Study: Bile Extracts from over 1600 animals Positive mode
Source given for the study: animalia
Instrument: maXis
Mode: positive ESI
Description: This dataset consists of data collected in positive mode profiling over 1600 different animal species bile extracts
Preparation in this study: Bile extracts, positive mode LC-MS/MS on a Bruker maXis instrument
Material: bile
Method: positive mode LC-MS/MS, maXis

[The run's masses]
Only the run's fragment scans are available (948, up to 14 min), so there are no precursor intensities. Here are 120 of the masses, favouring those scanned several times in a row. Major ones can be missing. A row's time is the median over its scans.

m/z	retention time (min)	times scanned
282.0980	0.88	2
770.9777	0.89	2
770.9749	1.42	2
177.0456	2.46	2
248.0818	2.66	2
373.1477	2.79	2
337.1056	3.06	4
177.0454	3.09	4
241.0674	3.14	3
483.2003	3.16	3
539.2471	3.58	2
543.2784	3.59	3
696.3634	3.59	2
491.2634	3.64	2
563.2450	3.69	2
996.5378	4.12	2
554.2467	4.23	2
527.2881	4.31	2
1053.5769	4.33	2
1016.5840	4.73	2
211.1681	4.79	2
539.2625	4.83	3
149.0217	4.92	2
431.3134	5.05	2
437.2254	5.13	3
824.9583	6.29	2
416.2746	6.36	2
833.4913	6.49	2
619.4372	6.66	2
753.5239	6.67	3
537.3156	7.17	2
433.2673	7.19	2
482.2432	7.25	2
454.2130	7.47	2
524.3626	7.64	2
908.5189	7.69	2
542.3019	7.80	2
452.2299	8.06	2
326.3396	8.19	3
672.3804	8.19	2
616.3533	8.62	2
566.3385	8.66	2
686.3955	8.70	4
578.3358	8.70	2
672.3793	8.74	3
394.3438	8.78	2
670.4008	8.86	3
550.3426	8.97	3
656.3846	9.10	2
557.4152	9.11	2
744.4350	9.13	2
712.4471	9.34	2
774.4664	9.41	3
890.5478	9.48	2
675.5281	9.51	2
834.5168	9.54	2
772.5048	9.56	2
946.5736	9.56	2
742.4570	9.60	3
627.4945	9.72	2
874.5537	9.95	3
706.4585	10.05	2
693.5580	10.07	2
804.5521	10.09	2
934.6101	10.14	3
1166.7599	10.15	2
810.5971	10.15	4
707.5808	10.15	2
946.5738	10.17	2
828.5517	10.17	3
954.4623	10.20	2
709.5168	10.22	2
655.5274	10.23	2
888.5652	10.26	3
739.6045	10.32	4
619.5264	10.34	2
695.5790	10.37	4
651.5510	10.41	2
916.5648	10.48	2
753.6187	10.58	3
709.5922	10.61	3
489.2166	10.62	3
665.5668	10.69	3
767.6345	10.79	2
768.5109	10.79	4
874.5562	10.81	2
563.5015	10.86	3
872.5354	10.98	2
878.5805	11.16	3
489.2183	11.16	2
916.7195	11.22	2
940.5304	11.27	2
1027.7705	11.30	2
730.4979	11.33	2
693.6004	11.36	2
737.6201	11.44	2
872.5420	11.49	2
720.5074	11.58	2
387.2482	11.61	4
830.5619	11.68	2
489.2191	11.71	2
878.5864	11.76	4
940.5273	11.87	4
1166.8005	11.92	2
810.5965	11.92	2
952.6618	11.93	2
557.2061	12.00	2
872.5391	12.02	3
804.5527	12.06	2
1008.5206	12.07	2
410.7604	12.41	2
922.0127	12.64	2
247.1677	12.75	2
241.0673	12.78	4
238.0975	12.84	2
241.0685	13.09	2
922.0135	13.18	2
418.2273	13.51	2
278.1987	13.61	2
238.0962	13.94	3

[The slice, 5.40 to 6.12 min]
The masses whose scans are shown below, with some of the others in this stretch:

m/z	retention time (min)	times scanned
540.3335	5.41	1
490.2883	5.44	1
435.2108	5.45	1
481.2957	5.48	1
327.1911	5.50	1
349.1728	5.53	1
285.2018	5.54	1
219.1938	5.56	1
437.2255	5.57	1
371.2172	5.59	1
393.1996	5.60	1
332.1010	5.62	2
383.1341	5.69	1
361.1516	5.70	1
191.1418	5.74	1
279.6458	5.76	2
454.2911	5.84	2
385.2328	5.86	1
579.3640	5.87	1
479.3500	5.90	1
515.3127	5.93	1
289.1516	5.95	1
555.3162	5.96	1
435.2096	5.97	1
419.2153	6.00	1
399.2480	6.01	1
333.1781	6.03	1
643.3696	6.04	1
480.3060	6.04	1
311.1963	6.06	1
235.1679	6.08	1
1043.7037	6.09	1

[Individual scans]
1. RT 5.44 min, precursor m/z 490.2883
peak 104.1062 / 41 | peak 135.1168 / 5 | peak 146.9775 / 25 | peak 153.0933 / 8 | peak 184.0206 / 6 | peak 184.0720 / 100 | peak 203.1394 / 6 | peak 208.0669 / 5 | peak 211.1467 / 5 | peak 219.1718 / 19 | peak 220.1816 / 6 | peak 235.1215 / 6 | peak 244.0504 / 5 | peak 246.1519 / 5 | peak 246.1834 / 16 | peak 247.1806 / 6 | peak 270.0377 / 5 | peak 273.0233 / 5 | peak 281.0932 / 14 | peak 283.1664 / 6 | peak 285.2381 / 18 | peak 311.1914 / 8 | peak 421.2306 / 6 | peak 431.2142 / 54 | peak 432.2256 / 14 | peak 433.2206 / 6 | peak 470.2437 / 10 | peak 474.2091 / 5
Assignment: Composition C22H46NNaO7P+; not identified further. Confidence 0.98. Class: Glycerophospholipids.
Peaks: 431.2142 C19H37NaO7P+ loss of C3H9N; 283.1664 C12H28O5P+; 246.1834 C16H24NO+; 219.1718 C15H23O+; 211.1467 C16H19+; 135.1168 C10H15+; 104.1062 C5H14NO+

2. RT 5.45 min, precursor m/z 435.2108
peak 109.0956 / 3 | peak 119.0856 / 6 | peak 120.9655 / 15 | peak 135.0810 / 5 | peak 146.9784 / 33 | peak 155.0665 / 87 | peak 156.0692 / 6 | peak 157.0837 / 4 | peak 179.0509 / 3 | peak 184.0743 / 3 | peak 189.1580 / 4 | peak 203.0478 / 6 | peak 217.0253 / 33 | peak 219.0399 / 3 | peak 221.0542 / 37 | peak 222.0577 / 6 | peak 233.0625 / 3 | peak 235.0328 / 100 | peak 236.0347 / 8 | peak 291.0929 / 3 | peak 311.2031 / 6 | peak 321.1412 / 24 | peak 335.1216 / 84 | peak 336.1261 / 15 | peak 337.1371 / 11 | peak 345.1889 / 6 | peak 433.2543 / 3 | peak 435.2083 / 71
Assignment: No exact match. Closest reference: a known compound, CCCCOCCOP(=O)(OCCOCCCC)OCCOCCC(C)O ([M+Na]+ 437.2275), shifted by -2.0157 (-H2). Ion C18H37NaO8P+, neutral C18H37O8P. Suggests two fewer hydrogens (one more ring or double bond). The scaffold is a hypothesis.
Peaks: 435.2083 precursor; 335.1216 C12H25NaO7P+; 321.1412 C12H27NaO6P+; 235.0328 C6H13NaO6P+; 221.0542 C6H15NaO5P+; 155.0665 C6H12NaO3+

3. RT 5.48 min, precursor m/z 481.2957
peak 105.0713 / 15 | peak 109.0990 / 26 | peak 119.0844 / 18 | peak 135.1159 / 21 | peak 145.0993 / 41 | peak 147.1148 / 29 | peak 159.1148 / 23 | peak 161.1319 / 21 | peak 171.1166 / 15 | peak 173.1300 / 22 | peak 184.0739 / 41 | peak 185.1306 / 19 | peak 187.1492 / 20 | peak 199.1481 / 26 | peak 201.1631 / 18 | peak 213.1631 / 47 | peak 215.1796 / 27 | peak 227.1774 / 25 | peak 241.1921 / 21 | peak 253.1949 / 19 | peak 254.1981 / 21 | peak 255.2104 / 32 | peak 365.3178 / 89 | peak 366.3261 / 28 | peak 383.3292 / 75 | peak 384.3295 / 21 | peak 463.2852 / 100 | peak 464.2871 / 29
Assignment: Mass differences fit H2O to 463.2852. Small ions: 161.1319 C12H17+, 145.0993 C11H13+, 135.1159 C10H15+, 119.0844 C9H11+.

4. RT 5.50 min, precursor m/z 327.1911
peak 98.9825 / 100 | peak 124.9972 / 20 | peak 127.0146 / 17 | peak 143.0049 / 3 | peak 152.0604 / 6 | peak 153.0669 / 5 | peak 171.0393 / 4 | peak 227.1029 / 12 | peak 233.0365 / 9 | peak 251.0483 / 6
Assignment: [M+Na]+ of C19H28O3; probably oxandrolone m3, CC1(CO)CCC2=C1CCC1C2CCC2CC(=O)OCC21C or a near isomer. Confidence 0.71.
Peaks: 227.1029 C13H16NaO2+; 127.0146 C7H4NaO+
Candidates for C19H28O3 [M+Na]+, with the chance of each: 0.44 oxandrolone m3, CC1(CO)CCC2=C1CCC1C2CCC2CC(=O)OCC21C; 0.56 none of these

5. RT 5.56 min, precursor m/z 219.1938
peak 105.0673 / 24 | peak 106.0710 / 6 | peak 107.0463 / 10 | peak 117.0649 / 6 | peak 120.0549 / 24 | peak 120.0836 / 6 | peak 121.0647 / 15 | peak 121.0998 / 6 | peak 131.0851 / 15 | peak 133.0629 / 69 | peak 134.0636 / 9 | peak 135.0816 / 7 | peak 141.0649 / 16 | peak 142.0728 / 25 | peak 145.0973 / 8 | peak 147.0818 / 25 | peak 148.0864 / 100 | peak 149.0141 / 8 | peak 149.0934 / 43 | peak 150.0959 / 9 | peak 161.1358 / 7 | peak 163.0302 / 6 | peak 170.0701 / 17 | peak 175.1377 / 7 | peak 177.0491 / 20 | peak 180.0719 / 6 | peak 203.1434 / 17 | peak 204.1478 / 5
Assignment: Not annotated.

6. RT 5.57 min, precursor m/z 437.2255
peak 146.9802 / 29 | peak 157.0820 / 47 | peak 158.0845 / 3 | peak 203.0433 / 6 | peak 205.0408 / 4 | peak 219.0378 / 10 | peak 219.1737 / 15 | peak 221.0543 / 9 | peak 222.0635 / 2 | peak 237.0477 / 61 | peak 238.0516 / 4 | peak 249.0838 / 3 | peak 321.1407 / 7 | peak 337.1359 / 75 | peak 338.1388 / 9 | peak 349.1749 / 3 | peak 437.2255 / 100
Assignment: C18H39NaO8P+; most likely C18H39O8P as [M+Na]+. No structure assigned. Confidence 0.95. Class: Organic phosphoric acids and derivatives.
Peaks: 437.2255 precursor; 337.1359 C12H27NaO7P+; 321.1407 C12H27NaO6P+; 237.0477 C6H15NaO6P+; 221.0543 C6H15NaO5P+; 219.1737 C15H23O+; 219.0378 C6H13NaO5P+; 203.0433 C6H13NaO4P+; 157.0820 C6H14NaO3+; 146.9802 C2H5NaO4P+
Candidates for C18H39O8P [M+Na]+, with the chance of each: 0.36 bis(2-butoxyethyl) 2-(4-hydroxybutoxy)ethyl phosphate, CCCCOCCOP(=O)(OCCOCCCC)OCCOCCCCO; 0.25 bis(2-butoxyethyl) 2-(3-hydroxybutoxy)ethyl phosphate, CCCCOCCOP(=O)(OCCOCCCC)OCCOCCC(C)O; 0.04 bis(2-butoxyethyl) 2-(2-hydroxybutoxy)ethyl phosphate, CCCCOCCOP(=O)(OCCOCCCC)OCCOCC(O)CC (in silico); 0.35 none of these

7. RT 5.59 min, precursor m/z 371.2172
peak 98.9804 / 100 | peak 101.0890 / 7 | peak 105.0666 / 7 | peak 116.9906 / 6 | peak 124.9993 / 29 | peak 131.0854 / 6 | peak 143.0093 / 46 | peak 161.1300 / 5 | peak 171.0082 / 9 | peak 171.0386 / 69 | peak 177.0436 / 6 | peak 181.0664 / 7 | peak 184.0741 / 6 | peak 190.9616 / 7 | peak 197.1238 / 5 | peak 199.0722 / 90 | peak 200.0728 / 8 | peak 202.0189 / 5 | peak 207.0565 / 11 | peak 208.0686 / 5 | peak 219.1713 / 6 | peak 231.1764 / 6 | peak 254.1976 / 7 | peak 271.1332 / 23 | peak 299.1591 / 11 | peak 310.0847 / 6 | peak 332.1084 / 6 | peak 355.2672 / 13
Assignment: Ion formula probably C21H32NaO4+. A better scan would help confirm this. Much of the strong signal is not assigned to this ion.

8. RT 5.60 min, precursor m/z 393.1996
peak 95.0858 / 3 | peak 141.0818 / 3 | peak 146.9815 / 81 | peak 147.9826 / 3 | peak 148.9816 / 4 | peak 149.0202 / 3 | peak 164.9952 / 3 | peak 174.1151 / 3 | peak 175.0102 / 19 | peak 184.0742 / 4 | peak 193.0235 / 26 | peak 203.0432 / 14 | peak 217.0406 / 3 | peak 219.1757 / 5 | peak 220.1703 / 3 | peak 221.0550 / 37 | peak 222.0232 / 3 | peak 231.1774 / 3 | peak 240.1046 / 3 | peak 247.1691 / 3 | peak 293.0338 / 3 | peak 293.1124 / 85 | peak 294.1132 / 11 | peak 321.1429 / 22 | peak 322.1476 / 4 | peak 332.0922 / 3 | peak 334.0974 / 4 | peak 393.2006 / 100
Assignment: C16H35NaO7P+; most likely C16H35O7P as [M+Na]+. No structure assigned.

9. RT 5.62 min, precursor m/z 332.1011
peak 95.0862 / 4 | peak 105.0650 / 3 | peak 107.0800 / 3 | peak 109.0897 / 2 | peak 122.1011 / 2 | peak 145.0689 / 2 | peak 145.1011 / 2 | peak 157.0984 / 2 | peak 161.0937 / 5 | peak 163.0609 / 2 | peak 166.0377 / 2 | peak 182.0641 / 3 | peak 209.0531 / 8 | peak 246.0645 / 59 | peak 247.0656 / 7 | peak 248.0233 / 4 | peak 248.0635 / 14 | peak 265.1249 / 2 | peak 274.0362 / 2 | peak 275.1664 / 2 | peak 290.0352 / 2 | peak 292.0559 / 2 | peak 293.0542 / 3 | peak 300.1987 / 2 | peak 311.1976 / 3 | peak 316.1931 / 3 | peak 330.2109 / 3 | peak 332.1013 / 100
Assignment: Small ions: 107.0800 C3H11N2O2+, 105.0650 C3H9N2O2+.

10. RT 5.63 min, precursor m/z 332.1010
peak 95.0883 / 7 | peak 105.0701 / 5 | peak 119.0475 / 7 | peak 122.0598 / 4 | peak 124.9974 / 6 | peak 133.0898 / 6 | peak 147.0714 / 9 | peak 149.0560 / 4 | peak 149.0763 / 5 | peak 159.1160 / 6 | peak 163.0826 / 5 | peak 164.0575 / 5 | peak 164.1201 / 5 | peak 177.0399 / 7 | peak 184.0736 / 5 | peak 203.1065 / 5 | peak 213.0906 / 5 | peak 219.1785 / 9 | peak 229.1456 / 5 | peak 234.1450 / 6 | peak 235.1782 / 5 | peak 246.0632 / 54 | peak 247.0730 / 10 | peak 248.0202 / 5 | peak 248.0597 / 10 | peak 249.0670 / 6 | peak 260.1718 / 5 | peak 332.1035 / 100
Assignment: Small ions: 122.0598 C7H8NO+.

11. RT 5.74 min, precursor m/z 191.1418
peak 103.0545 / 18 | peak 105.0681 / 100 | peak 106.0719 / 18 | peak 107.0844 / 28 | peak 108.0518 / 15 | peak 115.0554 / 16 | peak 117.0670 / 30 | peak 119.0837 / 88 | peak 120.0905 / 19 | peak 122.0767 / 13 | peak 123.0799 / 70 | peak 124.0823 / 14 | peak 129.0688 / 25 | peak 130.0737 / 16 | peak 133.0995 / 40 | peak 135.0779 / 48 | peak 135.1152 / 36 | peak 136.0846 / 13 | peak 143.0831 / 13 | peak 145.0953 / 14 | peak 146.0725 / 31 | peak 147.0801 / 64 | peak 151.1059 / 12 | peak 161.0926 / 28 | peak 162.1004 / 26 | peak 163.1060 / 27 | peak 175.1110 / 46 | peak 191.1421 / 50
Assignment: C13H19O+; most likely C13H18O as [M+H]+. No structure assigned. Much of the strong signal is not assigned to this ion.

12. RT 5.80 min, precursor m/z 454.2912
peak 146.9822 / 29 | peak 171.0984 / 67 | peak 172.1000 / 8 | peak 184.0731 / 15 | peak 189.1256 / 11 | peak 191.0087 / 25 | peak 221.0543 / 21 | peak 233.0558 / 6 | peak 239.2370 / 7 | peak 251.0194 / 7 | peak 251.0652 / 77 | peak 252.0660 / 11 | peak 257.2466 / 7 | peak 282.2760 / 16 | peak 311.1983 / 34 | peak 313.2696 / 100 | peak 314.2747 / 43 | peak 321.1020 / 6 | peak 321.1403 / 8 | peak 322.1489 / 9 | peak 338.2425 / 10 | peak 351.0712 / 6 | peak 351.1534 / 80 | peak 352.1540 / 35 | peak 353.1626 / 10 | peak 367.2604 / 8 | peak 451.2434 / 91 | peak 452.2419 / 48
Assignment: Ion formula probably C21H45NO7P+. Much of the strong signal is not assigned to this ion.

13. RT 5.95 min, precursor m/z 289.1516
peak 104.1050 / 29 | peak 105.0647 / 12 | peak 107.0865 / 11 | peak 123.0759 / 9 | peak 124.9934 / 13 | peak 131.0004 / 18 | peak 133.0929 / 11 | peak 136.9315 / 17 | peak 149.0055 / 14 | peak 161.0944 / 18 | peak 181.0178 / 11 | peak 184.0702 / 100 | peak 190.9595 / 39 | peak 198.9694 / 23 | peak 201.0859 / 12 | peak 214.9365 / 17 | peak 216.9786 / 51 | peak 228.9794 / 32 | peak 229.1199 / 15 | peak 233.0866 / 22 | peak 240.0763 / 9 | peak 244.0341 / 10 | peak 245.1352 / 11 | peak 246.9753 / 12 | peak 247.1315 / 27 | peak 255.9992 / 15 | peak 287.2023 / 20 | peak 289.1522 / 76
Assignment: Small ions: 105.0647 C3H9N2O2+.

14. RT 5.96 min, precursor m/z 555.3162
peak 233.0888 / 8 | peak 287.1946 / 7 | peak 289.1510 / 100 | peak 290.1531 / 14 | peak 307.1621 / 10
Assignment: Composition C24H54NaO8P2+; not identified further. Confidence 0.98. Class: Organic phosphoric acids and derivatives.
Peaks: 307.1621 C12H29NaO5P+; 289.1510 C12H27NaO4P+; 233.0888 C8H19NaO4P+

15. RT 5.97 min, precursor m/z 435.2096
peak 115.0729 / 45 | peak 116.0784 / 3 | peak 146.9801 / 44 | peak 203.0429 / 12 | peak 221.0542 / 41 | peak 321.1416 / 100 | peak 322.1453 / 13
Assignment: C18H37NaO8P+; most likely C18H37O8P as [M+Na]+. No structure assigned. Confidence 0.97.
Peaks: 321.1416 C12H27NaO6P+; 221.0542 C6H15NaO5P+; 203.0429 C6H13NaO4P+; 146.9801 C2H5NaO4P+
Candidates for C18H37O8P [M+Na]+, with the chance of each: 0.11 bis(2-butoxyethyl) 2-(4-oxobutoxy)ethyl phosphate, CCCCOCCOP(=O)(OCCOCCCC)OCCOCCCC=O; 0.08 CCCCOCCOP(=O)(OCCOCCCC)OCCOC(=O)CCC (in silico); 0.03 CCCCOCCOP(=O)(OCCOCCCC)OCCOC(=O)C(C)C (in silico); 0.78 none of these

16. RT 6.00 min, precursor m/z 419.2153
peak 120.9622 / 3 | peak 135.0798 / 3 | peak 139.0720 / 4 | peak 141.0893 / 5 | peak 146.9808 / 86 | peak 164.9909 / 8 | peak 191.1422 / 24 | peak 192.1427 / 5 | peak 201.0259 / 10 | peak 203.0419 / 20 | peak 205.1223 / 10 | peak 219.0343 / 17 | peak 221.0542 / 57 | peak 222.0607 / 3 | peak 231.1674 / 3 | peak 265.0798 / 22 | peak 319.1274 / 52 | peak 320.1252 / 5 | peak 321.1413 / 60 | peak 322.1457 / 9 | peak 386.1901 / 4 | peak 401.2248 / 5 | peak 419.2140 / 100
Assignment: Ion formula probably C18H37NaO7P+. Confidence 0.66.
Peaks: 419.2140 precursor; 321.1413 C12H27NaO6P+ loss of C6H10O; 319.1274 C12H25NaO6P+; 265.0798 C8H19NaO6P+; 221.0542 C6H15NaO5P+; 203.0419 C6H13NaO4P+; 191.1422 C13H19O+; 164.9909 C2H7NaO5P+; 146.9808 C2H5NaO4P+; 141.0893 C8H13O2+; 139.0720 C6H12NaO2+

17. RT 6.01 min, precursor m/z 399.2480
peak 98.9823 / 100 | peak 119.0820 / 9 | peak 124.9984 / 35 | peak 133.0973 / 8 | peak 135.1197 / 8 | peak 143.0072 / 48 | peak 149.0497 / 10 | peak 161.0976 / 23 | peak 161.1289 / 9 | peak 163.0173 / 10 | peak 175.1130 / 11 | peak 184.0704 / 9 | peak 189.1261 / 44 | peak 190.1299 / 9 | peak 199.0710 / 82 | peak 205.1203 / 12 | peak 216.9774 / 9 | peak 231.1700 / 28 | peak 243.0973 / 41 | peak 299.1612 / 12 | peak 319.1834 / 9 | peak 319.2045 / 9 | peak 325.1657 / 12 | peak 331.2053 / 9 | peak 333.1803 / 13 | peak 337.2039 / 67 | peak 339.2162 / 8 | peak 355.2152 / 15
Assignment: Ion formula probably C18H40O7P+.

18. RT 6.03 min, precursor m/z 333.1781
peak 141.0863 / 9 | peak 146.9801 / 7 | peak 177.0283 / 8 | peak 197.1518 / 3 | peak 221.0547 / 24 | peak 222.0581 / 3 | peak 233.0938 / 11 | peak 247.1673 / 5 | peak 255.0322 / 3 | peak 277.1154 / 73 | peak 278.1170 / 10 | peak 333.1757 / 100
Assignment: Ion formula probably C14H31NaO5P+. Confidence 0.75.
Peaks: 333.1757 precursor; 277.1154 C10H23NaO5P+ loss of C4H8; 177.0283 C4H11NaO4P+; 146.9801 C2H5NaO4P+

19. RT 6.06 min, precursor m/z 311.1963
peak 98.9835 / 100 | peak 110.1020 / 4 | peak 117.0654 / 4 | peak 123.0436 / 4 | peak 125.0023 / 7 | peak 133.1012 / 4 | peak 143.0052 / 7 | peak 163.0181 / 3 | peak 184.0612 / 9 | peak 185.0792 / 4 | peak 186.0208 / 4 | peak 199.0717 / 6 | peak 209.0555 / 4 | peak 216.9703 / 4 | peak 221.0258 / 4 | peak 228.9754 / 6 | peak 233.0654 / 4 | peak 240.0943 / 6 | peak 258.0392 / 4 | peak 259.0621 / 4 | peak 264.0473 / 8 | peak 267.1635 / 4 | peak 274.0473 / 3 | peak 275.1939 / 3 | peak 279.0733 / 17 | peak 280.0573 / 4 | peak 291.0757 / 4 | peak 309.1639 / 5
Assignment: C14H32O5P+; most likely C14H31O5P as [M+H]+. No structure assigned. Confidence 0.76. Class: Organic phosphoric acids and derivatives.
Peaks: 199.0717 C6H16O5P+; 123.0436 C7H7O2+; 98.9835 H4O4P+

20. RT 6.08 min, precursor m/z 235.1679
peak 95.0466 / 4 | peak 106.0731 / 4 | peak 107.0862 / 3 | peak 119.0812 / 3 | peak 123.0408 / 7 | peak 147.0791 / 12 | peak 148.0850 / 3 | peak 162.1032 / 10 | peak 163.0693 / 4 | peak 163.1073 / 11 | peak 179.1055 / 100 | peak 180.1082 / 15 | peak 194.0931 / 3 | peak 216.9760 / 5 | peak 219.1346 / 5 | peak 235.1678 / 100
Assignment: C15H23O2+; most likely C15H22O2 as [M+H]+. No structure assigned. Confidence 0.82.
Peaks: 235.1678 precursor; 179.1055 C11H15O2+ loss of C4H8; 147.0791 C10H11O+ loss of C5H12O

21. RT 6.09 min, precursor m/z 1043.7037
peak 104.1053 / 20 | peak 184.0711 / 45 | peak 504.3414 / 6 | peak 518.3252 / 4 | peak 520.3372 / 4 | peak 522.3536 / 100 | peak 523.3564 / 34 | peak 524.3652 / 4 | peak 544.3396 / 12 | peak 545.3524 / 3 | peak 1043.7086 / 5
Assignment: Composition C52H105N2O14P2+; not identified further. Much of the strong signal is not assigned to this ion.

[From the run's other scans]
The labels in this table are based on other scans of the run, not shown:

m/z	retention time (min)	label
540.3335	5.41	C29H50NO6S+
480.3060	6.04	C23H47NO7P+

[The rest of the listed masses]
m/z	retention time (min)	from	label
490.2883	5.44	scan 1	C22H46NNaO7P+
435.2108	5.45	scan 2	probably C18H37O8P [M+Na]+
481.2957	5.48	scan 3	unlabelled
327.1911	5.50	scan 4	likely oxandrolone m3 or an isomer, C19H28O3 [M+Na]+
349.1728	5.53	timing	probably [M+2Na-H]+ of the molecule that gives 327.1911 (likely oxandrolone m3 or an isomer)
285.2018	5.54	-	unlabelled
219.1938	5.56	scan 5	unlabelled
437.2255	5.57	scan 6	probably C18H39O8P [M+Na]+
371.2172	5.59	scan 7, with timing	tentatively C21H32NaO4+ (the spectrum may be mixed), though it may just be [M+H]+ of the molecule that gives 393.1996 (C16H35O7P)
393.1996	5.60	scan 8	probably C16H35O7P [M+Na]+
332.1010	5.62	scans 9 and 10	unlabelled
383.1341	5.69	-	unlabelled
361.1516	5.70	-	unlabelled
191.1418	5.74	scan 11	probably C13H18O [M+H]+ (the spectrum may be mixed)
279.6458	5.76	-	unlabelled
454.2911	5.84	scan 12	tentatively C21H45NO7P+ (the spectrum may be mixed)
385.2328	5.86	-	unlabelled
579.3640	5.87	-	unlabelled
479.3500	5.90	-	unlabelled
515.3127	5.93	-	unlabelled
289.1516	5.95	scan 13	unlabelled
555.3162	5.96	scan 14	C24H54NaO8P2+
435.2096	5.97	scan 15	probably C18H37O8P [M+Na]+
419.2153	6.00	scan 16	tentatively C18H37NaO7P+
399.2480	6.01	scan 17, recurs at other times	tentatively C18H40O7P+ (perhaps background, or a peak's tail)
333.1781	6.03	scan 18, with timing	probably [M+Na]+ of the molecule that gives 311.1963 (C14H31O5P)
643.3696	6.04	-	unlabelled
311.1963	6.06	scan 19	probably C14H31O5P [M+H]+
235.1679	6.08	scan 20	probably C15H22O2 [M+H]+
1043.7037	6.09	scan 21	probably C52H105N2O14P2+ (the spectrum may be mixed)

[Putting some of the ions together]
- At 5.50 min, 2 masses probably come from one molecule, likely oxandrolone m3 or an isomer (C19H28O3): 327.1911 [M+Na]+ and 349.1728 [M+2Na-H]+.
- At 6.06 min, 2 masses probably come from one molecule, C14H31O5P: 311.1963 [M+H]+ and 333.1781 [M+Na]+.